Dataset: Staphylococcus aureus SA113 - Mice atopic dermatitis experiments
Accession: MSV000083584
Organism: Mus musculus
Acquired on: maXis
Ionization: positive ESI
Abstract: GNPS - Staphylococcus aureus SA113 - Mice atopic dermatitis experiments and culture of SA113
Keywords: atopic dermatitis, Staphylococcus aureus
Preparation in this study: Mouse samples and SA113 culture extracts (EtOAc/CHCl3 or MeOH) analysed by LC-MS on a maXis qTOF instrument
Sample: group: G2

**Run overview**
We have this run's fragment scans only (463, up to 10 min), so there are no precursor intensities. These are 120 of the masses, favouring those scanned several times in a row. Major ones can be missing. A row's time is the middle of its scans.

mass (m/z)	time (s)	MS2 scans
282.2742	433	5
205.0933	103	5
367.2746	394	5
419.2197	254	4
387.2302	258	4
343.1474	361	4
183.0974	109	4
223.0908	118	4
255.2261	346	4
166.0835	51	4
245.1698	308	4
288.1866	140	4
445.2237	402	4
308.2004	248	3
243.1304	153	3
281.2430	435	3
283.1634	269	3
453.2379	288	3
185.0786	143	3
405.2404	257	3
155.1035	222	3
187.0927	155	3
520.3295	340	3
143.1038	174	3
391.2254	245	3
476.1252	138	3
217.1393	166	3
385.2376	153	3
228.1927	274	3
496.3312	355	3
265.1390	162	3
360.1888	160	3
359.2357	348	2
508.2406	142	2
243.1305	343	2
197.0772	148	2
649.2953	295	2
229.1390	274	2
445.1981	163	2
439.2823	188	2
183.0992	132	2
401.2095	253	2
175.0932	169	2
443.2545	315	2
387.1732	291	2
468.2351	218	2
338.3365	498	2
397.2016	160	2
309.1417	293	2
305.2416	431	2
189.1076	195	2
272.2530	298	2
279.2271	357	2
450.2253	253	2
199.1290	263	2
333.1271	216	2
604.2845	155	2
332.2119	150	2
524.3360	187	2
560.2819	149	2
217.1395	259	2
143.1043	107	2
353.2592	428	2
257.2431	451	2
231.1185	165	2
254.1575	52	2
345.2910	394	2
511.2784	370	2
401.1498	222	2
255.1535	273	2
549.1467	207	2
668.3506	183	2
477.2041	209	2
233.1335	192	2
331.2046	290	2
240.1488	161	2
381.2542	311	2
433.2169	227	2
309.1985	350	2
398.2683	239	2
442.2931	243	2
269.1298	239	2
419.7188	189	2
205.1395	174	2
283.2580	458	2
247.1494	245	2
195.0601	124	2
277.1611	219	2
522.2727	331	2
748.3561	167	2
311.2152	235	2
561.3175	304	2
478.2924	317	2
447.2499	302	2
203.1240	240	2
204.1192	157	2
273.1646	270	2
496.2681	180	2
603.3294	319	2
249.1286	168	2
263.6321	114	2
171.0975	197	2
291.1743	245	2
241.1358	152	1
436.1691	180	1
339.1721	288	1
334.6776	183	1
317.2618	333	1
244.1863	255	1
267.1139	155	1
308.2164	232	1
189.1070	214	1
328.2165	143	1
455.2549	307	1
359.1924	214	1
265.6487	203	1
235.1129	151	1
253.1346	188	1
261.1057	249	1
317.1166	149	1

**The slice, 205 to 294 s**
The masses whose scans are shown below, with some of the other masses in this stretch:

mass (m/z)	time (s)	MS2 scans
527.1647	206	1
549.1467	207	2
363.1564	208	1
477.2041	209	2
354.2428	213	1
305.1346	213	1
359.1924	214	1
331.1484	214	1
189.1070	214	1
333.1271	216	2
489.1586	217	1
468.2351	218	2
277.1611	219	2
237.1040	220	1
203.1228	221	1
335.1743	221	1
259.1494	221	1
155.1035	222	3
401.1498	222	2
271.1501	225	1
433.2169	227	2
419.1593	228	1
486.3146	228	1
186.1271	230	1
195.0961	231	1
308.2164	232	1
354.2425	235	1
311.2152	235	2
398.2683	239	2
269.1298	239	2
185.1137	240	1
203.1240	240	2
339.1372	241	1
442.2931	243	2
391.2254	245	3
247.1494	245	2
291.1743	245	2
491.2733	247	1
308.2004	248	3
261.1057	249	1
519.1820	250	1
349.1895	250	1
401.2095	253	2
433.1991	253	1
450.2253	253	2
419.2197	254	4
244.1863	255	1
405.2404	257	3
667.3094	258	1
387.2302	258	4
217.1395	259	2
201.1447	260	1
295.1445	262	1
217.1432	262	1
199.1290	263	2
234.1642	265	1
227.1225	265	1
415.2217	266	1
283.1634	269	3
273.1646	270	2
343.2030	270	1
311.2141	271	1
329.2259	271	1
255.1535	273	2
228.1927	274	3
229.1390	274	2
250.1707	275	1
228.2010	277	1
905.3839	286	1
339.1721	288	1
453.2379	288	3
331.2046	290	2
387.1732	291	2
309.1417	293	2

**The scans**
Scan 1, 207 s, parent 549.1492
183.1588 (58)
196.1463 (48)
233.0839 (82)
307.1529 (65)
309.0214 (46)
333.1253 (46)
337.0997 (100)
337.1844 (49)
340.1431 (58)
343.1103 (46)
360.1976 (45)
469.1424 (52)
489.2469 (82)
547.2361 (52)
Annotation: [M+Na]+ of C24H30O13; a weak lead is COc1cc(C(=O)OCC2OC(Oc3cc(OC)c(OC)c(OC)c3)C(O)C(O)C2O)cc(OC)c1O or something close to it. Another ion of the same compound would help confirm this. Estimated probability 0.52.
Peaks:
- 309.0214 = C11H10NaO9+
- 337.0997 = C9H21O13+

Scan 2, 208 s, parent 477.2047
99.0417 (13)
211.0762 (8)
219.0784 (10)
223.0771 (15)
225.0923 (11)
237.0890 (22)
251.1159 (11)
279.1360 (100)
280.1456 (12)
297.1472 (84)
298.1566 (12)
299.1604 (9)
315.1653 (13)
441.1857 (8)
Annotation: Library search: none. Candidate ion formulas, none certain: C20H33N2O11+ 0.09. Mass differences fit C6H12O6 to 297.1472.

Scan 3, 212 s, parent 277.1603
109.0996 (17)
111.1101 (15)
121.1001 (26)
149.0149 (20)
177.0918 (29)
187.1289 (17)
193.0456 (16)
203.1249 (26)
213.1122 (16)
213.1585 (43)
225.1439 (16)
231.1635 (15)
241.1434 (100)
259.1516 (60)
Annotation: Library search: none. Formula: undetermined. Mass differences fit H2O to 259.1516, 2 H2O to 241.1434.

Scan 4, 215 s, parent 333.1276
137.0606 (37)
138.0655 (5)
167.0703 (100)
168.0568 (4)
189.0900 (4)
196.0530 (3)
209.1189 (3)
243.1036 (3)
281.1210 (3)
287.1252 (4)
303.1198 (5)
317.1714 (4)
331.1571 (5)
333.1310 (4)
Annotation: Tentative composition C18H21O6+. A better scan would help confirm this. Estimated probability 0.84.
Peaks:
- 137.0606 = C8H9O2+ (loss of C10H12O4)
- 167.0703 = C9H11O3+ (loss of C9H10O3)
- 333.1310 = C18H21O6+ (precursor)

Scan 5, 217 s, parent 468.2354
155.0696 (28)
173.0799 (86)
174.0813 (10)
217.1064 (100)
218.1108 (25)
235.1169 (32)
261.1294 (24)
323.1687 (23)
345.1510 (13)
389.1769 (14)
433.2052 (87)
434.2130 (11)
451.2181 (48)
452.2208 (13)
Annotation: Ion C20H38NO11+, likely [M+NH4]+ of C20H34O11; structure open. Estimated probability 0.90.
Peaks:
- 155.0696 = C8H11O3+
- 173.0799 = C8H13O4+
- 217.1064 = C10H17O5+
- 235.1169 = C10H19O6+
- 323.1687 = C14H27O8+ (loss of C6H11NO3)
- 433.2052 = C20H33O10+ (loss of H2O + NH3)
- 451.2181 = C20H35O11+ (loss of NH3)
Chance of each structure for C20H34O11 [M+NH4]+:
- O=C(O)CCCCC(=O)OCCOCCOC(=O)CCCCC(=O)OCCOCCO (in silico) (0.11)
- none of these (0.89)

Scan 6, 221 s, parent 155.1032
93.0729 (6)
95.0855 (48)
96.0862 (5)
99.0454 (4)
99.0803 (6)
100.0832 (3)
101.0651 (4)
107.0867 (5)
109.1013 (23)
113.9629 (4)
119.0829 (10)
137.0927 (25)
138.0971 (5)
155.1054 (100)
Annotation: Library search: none. Formula: undetermined. Mass differences fit 2 H2O to 119.0829.

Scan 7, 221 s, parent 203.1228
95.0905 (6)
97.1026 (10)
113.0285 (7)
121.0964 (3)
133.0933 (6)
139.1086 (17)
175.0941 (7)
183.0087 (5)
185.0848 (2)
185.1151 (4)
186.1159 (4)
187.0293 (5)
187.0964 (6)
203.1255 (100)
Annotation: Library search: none. Formula: undetermined. Mass differences fit H2O to 185.1151, C2H4 to 175.0941, CH2O2 + H2O to 139.1086. Fragments with one fitting formula: 97.1026 C7H13+.

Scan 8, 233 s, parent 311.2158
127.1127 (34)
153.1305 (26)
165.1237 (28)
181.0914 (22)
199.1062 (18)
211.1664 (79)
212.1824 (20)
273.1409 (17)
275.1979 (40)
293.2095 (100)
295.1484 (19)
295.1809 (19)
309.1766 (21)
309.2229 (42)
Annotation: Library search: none. Formula: undetermined. Mass differences fit H2O to 293.2095, 2 H2O to 275.1979.

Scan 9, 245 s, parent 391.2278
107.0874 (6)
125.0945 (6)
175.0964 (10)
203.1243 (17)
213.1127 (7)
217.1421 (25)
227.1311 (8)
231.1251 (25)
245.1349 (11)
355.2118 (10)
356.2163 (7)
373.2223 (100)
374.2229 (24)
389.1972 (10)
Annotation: Tentative composition C19H35O8+.
Peaks:
- 107.0874 = C8H11+
- 175.0964 = C8H15O4+
- 213.1127 = C11H17O4+ (loss of C8H18O4)
- 217.1421 = C11H21O4+ (loss of C8H14O4)
- 231.1251 = C11H19O5+ (loss of C8H16O3)
- 355.2118 = C19H31O6+ (loss of 2 H2O)
- 373.2223 = C19H33O7+ (loss of H2O)

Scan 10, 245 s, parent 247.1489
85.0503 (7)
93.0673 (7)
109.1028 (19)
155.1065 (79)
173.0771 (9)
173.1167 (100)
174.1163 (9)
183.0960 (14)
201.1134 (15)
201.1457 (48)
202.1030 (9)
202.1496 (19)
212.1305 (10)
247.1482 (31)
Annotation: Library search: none. Formula: undetermined. Mass differences fit CH2O2 to 201.1457. Fragments with one fitting formula: 109.1028 C8H13+.

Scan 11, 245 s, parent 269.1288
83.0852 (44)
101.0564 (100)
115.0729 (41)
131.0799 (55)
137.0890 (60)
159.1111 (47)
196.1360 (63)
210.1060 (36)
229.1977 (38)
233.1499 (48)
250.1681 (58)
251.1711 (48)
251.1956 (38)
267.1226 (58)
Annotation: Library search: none. Formula: undetermined. Mass differences fit C5H8O4 to 137.0890. Fragments with one fitting formula: 83.0852 C6H11+.

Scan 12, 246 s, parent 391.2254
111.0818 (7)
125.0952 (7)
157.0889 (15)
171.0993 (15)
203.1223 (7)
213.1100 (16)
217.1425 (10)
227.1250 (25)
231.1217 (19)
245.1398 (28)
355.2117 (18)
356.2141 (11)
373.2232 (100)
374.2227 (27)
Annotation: Tentative composition C19H35O8+.
Peaks:
- 111.0818 = C7H11O+
- 125.0952 = C8H13O+
- 217.1425 = C11H21O4+ (loss of C8H14O4)
- 231.1217 = C11H19O5+ (loss of C8H16O3)
- 245.1398 = C12H21O5+ (loss of C7H14O3)
- 355.2117 = C19H31O6+ (loss of 2 H2O)
- 373.2232 = C19H33O7+ (loss of H2O)

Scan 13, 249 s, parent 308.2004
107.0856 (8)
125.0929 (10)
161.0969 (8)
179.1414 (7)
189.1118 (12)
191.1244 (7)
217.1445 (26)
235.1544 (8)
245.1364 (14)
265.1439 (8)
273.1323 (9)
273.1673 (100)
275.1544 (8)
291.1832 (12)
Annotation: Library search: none. Candidate ion formulas, none certain: C18H30NOS+ 0.17. Mass differences fit H2O + NH3 to 273.1673.

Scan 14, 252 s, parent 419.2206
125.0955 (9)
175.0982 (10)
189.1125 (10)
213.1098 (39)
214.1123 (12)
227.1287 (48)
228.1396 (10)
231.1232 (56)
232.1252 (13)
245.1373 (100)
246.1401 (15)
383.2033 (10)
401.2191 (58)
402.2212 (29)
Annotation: Tentative composition C20H35O9+.
Peaks:
- 125.0955 = C8H13O+
- 175.0982 = C8H15O4+
- 189.1125 = C9H17O4+
- 227.1287 = C12H19O4+ (loss of C8H16O5)
- 231.1232 = C11H19O5+ (loss of C9H16O4)
- 245.1373 = C12H21O5+ (loss of C8H14O4)
- 401.2191 = C20H33O8+ (loss of H2O)

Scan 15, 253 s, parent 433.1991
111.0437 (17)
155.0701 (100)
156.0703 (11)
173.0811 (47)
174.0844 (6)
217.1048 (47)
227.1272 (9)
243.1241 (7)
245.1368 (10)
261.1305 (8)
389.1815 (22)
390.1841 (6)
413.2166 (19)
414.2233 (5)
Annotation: [M+H]+ of C20H32O10; best candidate, uncertain: 1,4,7,14,17,20-hexaoxacyclohexacosane-8,13,21,26-tetrone, O=C1CCCCC(=O)OCCOCCOC(=O)CCCCC(=O)OCCOCCO1. Estimated probability 0.63.
Peaks:
- 111.0437 = C6H7O2+
- 155.0701 = C8H11O3+
- 173.0811 = C8H13O4+
- 227.1272 = C12H19O4+
- 243.1241 = C12H19O5+ (loss of C8H14O5)
- 245.1368 = C12H21O5+ (loss of C8H12O5)
- 389.1815 = C18H29O9+ (loss of C2H4O)
Chance of each structure for C20H32O10 [M+H]+:
- 1,4,7,14,17,20-hexaoxacyclohexacosane-8,13,21,26-tetrone, O=C1CCCCC(=O)OCCOCCOC(=O)CCCCC(=O)OCCOCCO1 (0.63)
- none of these (0.37)

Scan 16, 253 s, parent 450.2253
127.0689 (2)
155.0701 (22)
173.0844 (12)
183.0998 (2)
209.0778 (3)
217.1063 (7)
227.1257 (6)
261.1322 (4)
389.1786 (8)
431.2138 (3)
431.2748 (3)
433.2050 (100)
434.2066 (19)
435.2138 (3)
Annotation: Comes out with scan 15, and the two masses fit one molecule, C20H32O10, as [M+H]+ there and [M+NH4]+ here. [M+NH4]+ of C20H32O10; best candidate, uncertain: 1,4,7,14,17,20-hexaoxacyclohexacosane-8,13,21,26-tetrone, O=C1CCCCC(=O)OCCOCCOC(=O)CCCCC(=O)OCCOCCO1. Estimated probability 0.50.
Peaks:
- 155.0701 = C8H11O3+
- 217.1063 = C10H17O5+
- 261.1322 = C12H21O6+ (loss of C8H15NO4)
- 389.1786 = C18H29O9+ (loss of C2H7NO)
- 433.2050 = C20H33O10+ (loss of NH3)
Chance of each structure for C20H32O10 [M+NH4]+:
- 1,4,7,14,17,20-hexaoxacyclohexacosane-8,13,21,26-tetrone, O=C1CCCCC(=O)OCCOCCOC(=O)CCCCC(=O)OCCOCCO1 (0.50)
- C1COC2COC3C(COC23)OCCOCCOC2COC3C(COC23)OCCO1 (0.09)
- none of these (0.41)

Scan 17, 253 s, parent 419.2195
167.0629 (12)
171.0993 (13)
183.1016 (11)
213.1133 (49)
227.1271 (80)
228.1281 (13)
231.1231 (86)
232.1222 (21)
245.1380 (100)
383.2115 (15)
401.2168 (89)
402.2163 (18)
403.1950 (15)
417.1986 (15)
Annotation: Tentative composition C20H35O9+.
Peaks:
- 183.1016 = C10H15O3+
- 213.1133 = C11H17O4+
- 227.1271 = C12H19O4+ (loss of C8H16O5)
- 231.1231 = C11H19O5+ (loss of C9H16O4)
- 245.1380 = C12H21O5+ (loss of C8H14O4)
- 401.2168 = C20H33O8+ (loss of H2O)
- 403.1950 = C19H31O9+ (loss of CH4)

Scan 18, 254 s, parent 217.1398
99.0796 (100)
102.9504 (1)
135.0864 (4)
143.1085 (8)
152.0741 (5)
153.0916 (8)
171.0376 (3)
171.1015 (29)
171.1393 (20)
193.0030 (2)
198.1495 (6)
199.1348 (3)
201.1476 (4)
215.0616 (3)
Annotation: Tentative composition C11H21O4+. A better scan would help confirm this. Estimated probability 0.65.
Peaks:
- 99.0796 = C6H11O+ (loss of C5H10O3)
- 143.1085 = C8H15O2+ (loss of C3H6O2)
- 153.0916 = C9H13O2+
- 171.1015 = C9H15O3+ (loss of C2H6O)
- 171.1393 = C10H19O2+ (loss of CH2O2)
Chance of each structure for C11H20O4 [M+H]+:
- azelaic acid monoethyl ester, CCOC(=O)CCCCCCCC(=O)O (0.43)
- none of these (0.57)

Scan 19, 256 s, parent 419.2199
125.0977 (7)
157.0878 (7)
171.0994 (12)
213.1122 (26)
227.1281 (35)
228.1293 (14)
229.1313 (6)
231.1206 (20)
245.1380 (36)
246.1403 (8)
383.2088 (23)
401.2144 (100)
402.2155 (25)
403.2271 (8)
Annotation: Tentative composition C20H35O9+.
Peaks:
- 125.0977 = C8H13O+
- 157.0878 = C8H13O3+
- 213.1122 = C11H17O4+
- 227.1281 = C12H19O4+ (loss of C8H16O5)
- 245.1380 = C12H21O5+ (loss of C8H14O4)
- 383.2088 = C20H31O7+ (loss of 2 H2O)
- 401.2144 = C20H33O8+ (loss of H2O)

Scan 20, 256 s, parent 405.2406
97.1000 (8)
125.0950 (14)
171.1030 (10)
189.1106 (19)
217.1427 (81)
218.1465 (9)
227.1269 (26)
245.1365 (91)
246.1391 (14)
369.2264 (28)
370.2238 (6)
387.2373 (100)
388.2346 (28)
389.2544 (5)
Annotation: Tentative composition C20H37O8+.
Peaks:
- 97.1000 = C7H13+
- 125.0950 = C8H13O+
- 171.1030 = C9H15O3+
- 189.1106 = C9H17O4+
- 217.1427 = C11H21O4+ (loss of C9H16O4)
- 227.1269 = C12H19O4+ (loss of C8H18O4)
- 245.1365 = C12H21O5+ (loss of C8H16O3)
- 369.2264 = C20H33O6+ (loss of 2 H2O)
- 387.2373 = C20H35O7+ (loss of H2O)

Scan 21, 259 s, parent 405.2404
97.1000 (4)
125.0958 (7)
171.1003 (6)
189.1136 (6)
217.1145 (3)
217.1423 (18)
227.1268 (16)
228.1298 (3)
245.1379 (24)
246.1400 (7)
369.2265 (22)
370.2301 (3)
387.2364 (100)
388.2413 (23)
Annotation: Tentative composition C20H37O8+.
Peaks:
- 97.1000 = C7H13+
- 125.0958 = C8H13O+
- 171.1003 = C9H15O3+
- 189.1136 = C9H17O4+
- 217.1423 = C11H21O4+ (loss of C9H16O4)
- 227.1268 = C12H19O4+ (loss of C8H18O4)
- 245.1379 = C12H21O5+ (loss of C8H16O3)
- 369.2265 = C20H33O6+ (loss of 2 H2O)
- 387.2364 = C20H35O7+ (loss of H2O)

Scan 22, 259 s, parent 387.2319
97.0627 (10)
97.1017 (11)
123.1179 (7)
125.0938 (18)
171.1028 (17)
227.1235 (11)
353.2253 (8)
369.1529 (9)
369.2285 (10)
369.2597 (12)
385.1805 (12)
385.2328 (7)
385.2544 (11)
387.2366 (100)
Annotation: Tentative composition C20H35O7+. Another ion of the same compound would help confirm this.

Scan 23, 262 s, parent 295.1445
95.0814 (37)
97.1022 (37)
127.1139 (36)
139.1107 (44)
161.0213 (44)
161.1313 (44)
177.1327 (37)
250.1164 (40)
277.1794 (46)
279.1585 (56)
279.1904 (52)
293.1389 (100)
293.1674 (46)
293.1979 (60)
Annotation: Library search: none. Formula: undetermined. Fragments with one fitting formula: 97.1022 C7H13+.

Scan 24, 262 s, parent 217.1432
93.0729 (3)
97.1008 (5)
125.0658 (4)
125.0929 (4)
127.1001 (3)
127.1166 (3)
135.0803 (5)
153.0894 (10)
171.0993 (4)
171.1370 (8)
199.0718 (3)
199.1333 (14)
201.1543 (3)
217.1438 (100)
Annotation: Tentative composition C11H21O4+.

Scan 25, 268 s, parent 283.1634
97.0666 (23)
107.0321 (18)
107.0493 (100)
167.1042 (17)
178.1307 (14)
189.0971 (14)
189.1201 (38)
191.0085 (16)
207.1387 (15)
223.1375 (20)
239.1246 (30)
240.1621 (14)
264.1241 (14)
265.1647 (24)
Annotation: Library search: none. Formula: undetermined. Mass differences fit HNCO to 240.1621. Fragments with one fitting formula: 97.0666 C6H9O+.

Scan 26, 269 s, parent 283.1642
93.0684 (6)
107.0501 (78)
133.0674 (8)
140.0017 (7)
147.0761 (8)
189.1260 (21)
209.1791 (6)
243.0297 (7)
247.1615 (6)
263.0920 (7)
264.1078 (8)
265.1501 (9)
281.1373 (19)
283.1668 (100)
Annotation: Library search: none. Candidate ion formulas, none certain: C14H23N2O4+ 0.38.

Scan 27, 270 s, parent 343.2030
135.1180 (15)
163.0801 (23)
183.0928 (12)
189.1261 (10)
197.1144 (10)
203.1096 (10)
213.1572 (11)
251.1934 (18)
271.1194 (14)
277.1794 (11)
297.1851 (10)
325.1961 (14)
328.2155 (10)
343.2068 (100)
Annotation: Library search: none. Formula: undetermined. Mass differences fit H2O to 325.1961. Fragments with one fitting formula: 135.1180 C10H15+.

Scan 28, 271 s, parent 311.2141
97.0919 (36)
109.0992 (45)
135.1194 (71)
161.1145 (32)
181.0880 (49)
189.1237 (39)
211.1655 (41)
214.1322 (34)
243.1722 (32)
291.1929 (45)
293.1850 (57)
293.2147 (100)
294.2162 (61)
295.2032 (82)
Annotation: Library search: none. Formula: undetermined.

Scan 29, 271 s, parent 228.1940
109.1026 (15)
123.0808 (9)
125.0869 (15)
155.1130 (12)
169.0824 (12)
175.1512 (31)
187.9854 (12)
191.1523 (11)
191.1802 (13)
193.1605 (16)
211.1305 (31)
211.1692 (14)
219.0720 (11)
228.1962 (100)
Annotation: Tentative composition C13H26NO2+.

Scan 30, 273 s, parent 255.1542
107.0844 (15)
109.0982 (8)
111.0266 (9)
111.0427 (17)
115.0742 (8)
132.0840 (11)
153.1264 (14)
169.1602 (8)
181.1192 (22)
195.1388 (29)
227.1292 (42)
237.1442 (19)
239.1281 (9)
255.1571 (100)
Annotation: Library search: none. Formula: undetermined. Mass differences fit H2O to 237.1442, C6H10O4 to 109.0982.

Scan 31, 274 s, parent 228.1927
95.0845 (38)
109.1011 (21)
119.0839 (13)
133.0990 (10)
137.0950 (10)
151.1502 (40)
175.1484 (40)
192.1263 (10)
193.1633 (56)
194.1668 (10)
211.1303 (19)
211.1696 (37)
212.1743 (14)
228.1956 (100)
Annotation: The ion is C13H26NO2+.

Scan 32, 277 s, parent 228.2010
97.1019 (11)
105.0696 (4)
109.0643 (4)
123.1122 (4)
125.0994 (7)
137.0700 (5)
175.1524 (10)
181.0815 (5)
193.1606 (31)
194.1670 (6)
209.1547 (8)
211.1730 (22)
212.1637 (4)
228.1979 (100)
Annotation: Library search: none. Formula: undetermined.

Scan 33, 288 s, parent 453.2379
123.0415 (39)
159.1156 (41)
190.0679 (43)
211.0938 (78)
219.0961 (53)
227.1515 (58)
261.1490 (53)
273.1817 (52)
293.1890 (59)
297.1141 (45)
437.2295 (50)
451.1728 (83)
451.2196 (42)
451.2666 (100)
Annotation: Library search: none. Formula: undetermined.

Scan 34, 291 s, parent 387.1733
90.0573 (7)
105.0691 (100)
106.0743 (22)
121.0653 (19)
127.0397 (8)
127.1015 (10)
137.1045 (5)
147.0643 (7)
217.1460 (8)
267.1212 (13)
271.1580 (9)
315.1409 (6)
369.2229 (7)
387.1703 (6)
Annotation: Ion C22H27O6+, likely [M+H]+ of C22H26O6; structure open. A better scan would help confirm this. Estimated probability 0.79.
Peaks:
- 105.0691 = C8H9+
- 121.0653 = C8H9O+
- 127.0397 = C6H7O3+
- 147.0643 = C6H11O4+
- 217.1460 = C11H21O4+ (loss of C11H6O2)
- 267.1212 = C14H19O5+ (loss of C8H8O)
- 315.1409 = C22H19O2+
Chance of each structure for C22H26O6 [M+H]+:
- Cc1ccc(C2OC3COC(c4ccc(C)cc4)OC3C(C(O)CO)O2)cc1 (0.41)
- Cc1ccc(C2OCC(C3OC(c4ccc(C)cc4)OC3C(O)CO)O2)cc1 (0.04)
- Cc1ccc(C2OCC(C(O)C(O)C3COC(c4ccc(C)cc4)O3)O2)cc1 (0.03)
- none of these (0.52)

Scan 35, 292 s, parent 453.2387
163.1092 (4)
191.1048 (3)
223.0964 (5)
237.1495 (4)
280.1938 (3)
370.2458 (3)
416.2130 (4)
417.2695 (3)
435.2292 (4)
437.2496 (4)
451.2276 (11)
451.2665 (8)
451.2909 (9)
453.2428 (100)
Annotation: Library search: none. Formula: undetermined. Mass differences fit H2O to 435.2292, HCl to 417.2695.

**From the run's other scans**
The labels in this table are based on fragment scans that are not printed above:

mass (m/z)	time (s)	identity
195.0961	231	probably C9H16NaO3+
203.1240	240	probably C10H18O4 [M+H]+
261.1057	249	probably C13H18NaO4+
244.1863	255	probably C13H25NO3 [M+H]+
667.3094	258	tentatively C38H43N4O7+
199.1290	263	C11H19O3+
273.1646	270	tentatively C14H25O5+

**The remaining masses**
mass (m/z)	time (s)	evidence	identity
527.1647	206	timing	probably [M+H]+ of the molecule that gives 549.1467 (C24H30O13)
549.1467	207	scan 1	tentatively COc1cc(C(=O)OCC2OC(Oc3cc(OC)c(OC)c(OC)c3)C(O)C(O)C2O)cc(OC)c1O or an isomer, C24H30O13 [M+Na]+
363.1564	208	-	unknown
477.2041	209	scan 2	unknown
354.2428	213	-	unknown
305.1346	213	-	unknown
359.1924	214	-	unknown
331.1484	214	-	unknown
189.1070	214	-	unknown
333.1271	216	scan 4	tentatively C18H21O6+
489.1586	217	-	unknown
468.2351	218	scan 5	probably C20H34O11 [M+NH4]+
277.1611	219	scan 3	unknown
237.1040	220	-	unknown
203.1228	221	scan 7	unknown
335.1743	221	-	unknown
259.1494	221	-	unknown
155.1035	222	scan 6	unknown
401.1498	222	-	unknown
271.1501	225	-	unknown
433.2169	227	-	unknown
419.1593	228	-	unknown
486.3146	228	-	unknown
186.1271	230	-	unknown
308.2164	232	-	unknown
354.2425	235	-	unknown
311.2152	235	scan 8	unknown
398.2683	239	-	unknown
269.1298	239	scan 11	unknown
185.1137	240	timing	probably [M+H-H2O]+ of the molecule that gives 203.1240 (C10H18O4)
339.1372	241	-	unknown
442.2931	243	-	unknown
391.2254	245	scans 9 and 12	tentatively C19H35O8+
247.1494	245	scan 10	unknown
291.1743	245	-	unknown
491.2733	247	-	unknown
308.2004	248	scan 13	unknown
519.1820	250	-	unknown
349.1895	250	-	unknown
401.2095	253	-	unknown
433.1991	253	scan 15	tentatively 1,4,7,14,17,20-hexaoxacyclohexacosane-8,13,21,26-tetrone, C20H32O10 [M+H]+, usually a lab contaminant
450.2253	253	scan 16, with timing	probably [M+NH4]+ of the molecule that gives 433.1991 (C20H32O10), usually a lab contaminant
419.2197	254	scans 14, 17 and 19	tentatively C20H35O9+
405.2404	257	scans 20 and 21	tentatively C20H37O8+
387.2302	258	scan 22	tentatively C20H35O7+
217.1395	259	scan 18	tentatively C11H21O4+
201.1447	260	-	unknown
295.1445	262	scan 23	unknown
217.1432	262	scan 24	tentatively C11H21O4+
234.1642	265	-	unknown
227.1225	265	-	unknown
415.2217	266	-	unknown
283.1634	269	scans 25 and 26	unknown
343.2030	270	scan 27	unknown
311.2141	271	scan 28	unknown
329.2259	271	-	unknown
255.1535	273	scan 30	unknown
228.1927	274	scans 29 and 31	tentatively C13H26NO2+
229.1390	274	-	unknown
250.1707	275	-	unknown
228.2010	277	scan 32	unknown
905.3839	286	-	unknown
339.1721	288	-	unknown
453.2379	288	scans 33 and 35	unknown
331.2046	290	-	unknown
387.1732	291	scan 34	probably C22H26O6 [M+H]+
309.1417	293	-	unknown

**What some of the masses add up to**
- At 207 s, 2 masses probably come from one molecule, tentatively COc1cc(C(=O)OCC2OC(Oc3cc(OC)c(OC)c(OC)c3)C(O)C(O)C2O)cc(OC)c1O or an isomer (C24H30O13): 549.1467 [M+Na]+ and 527.1647 [M+H]+.
- At 240 s, 2 masses probably come from one molecule, C10H18O4: 203.1240 [M+H]+ and 185.1137 [M+H-H2O]+.
- At 253 s, 2 masses probably come from one molecule, tentatively 1,4,7,14,17,20-hexaoxacyclohexacosane-8,13,21,26-tetrone (C20H32O10), usually a lab contaminant: 433.1991 [M+H]+ and 450.2253 [M+NH4]+.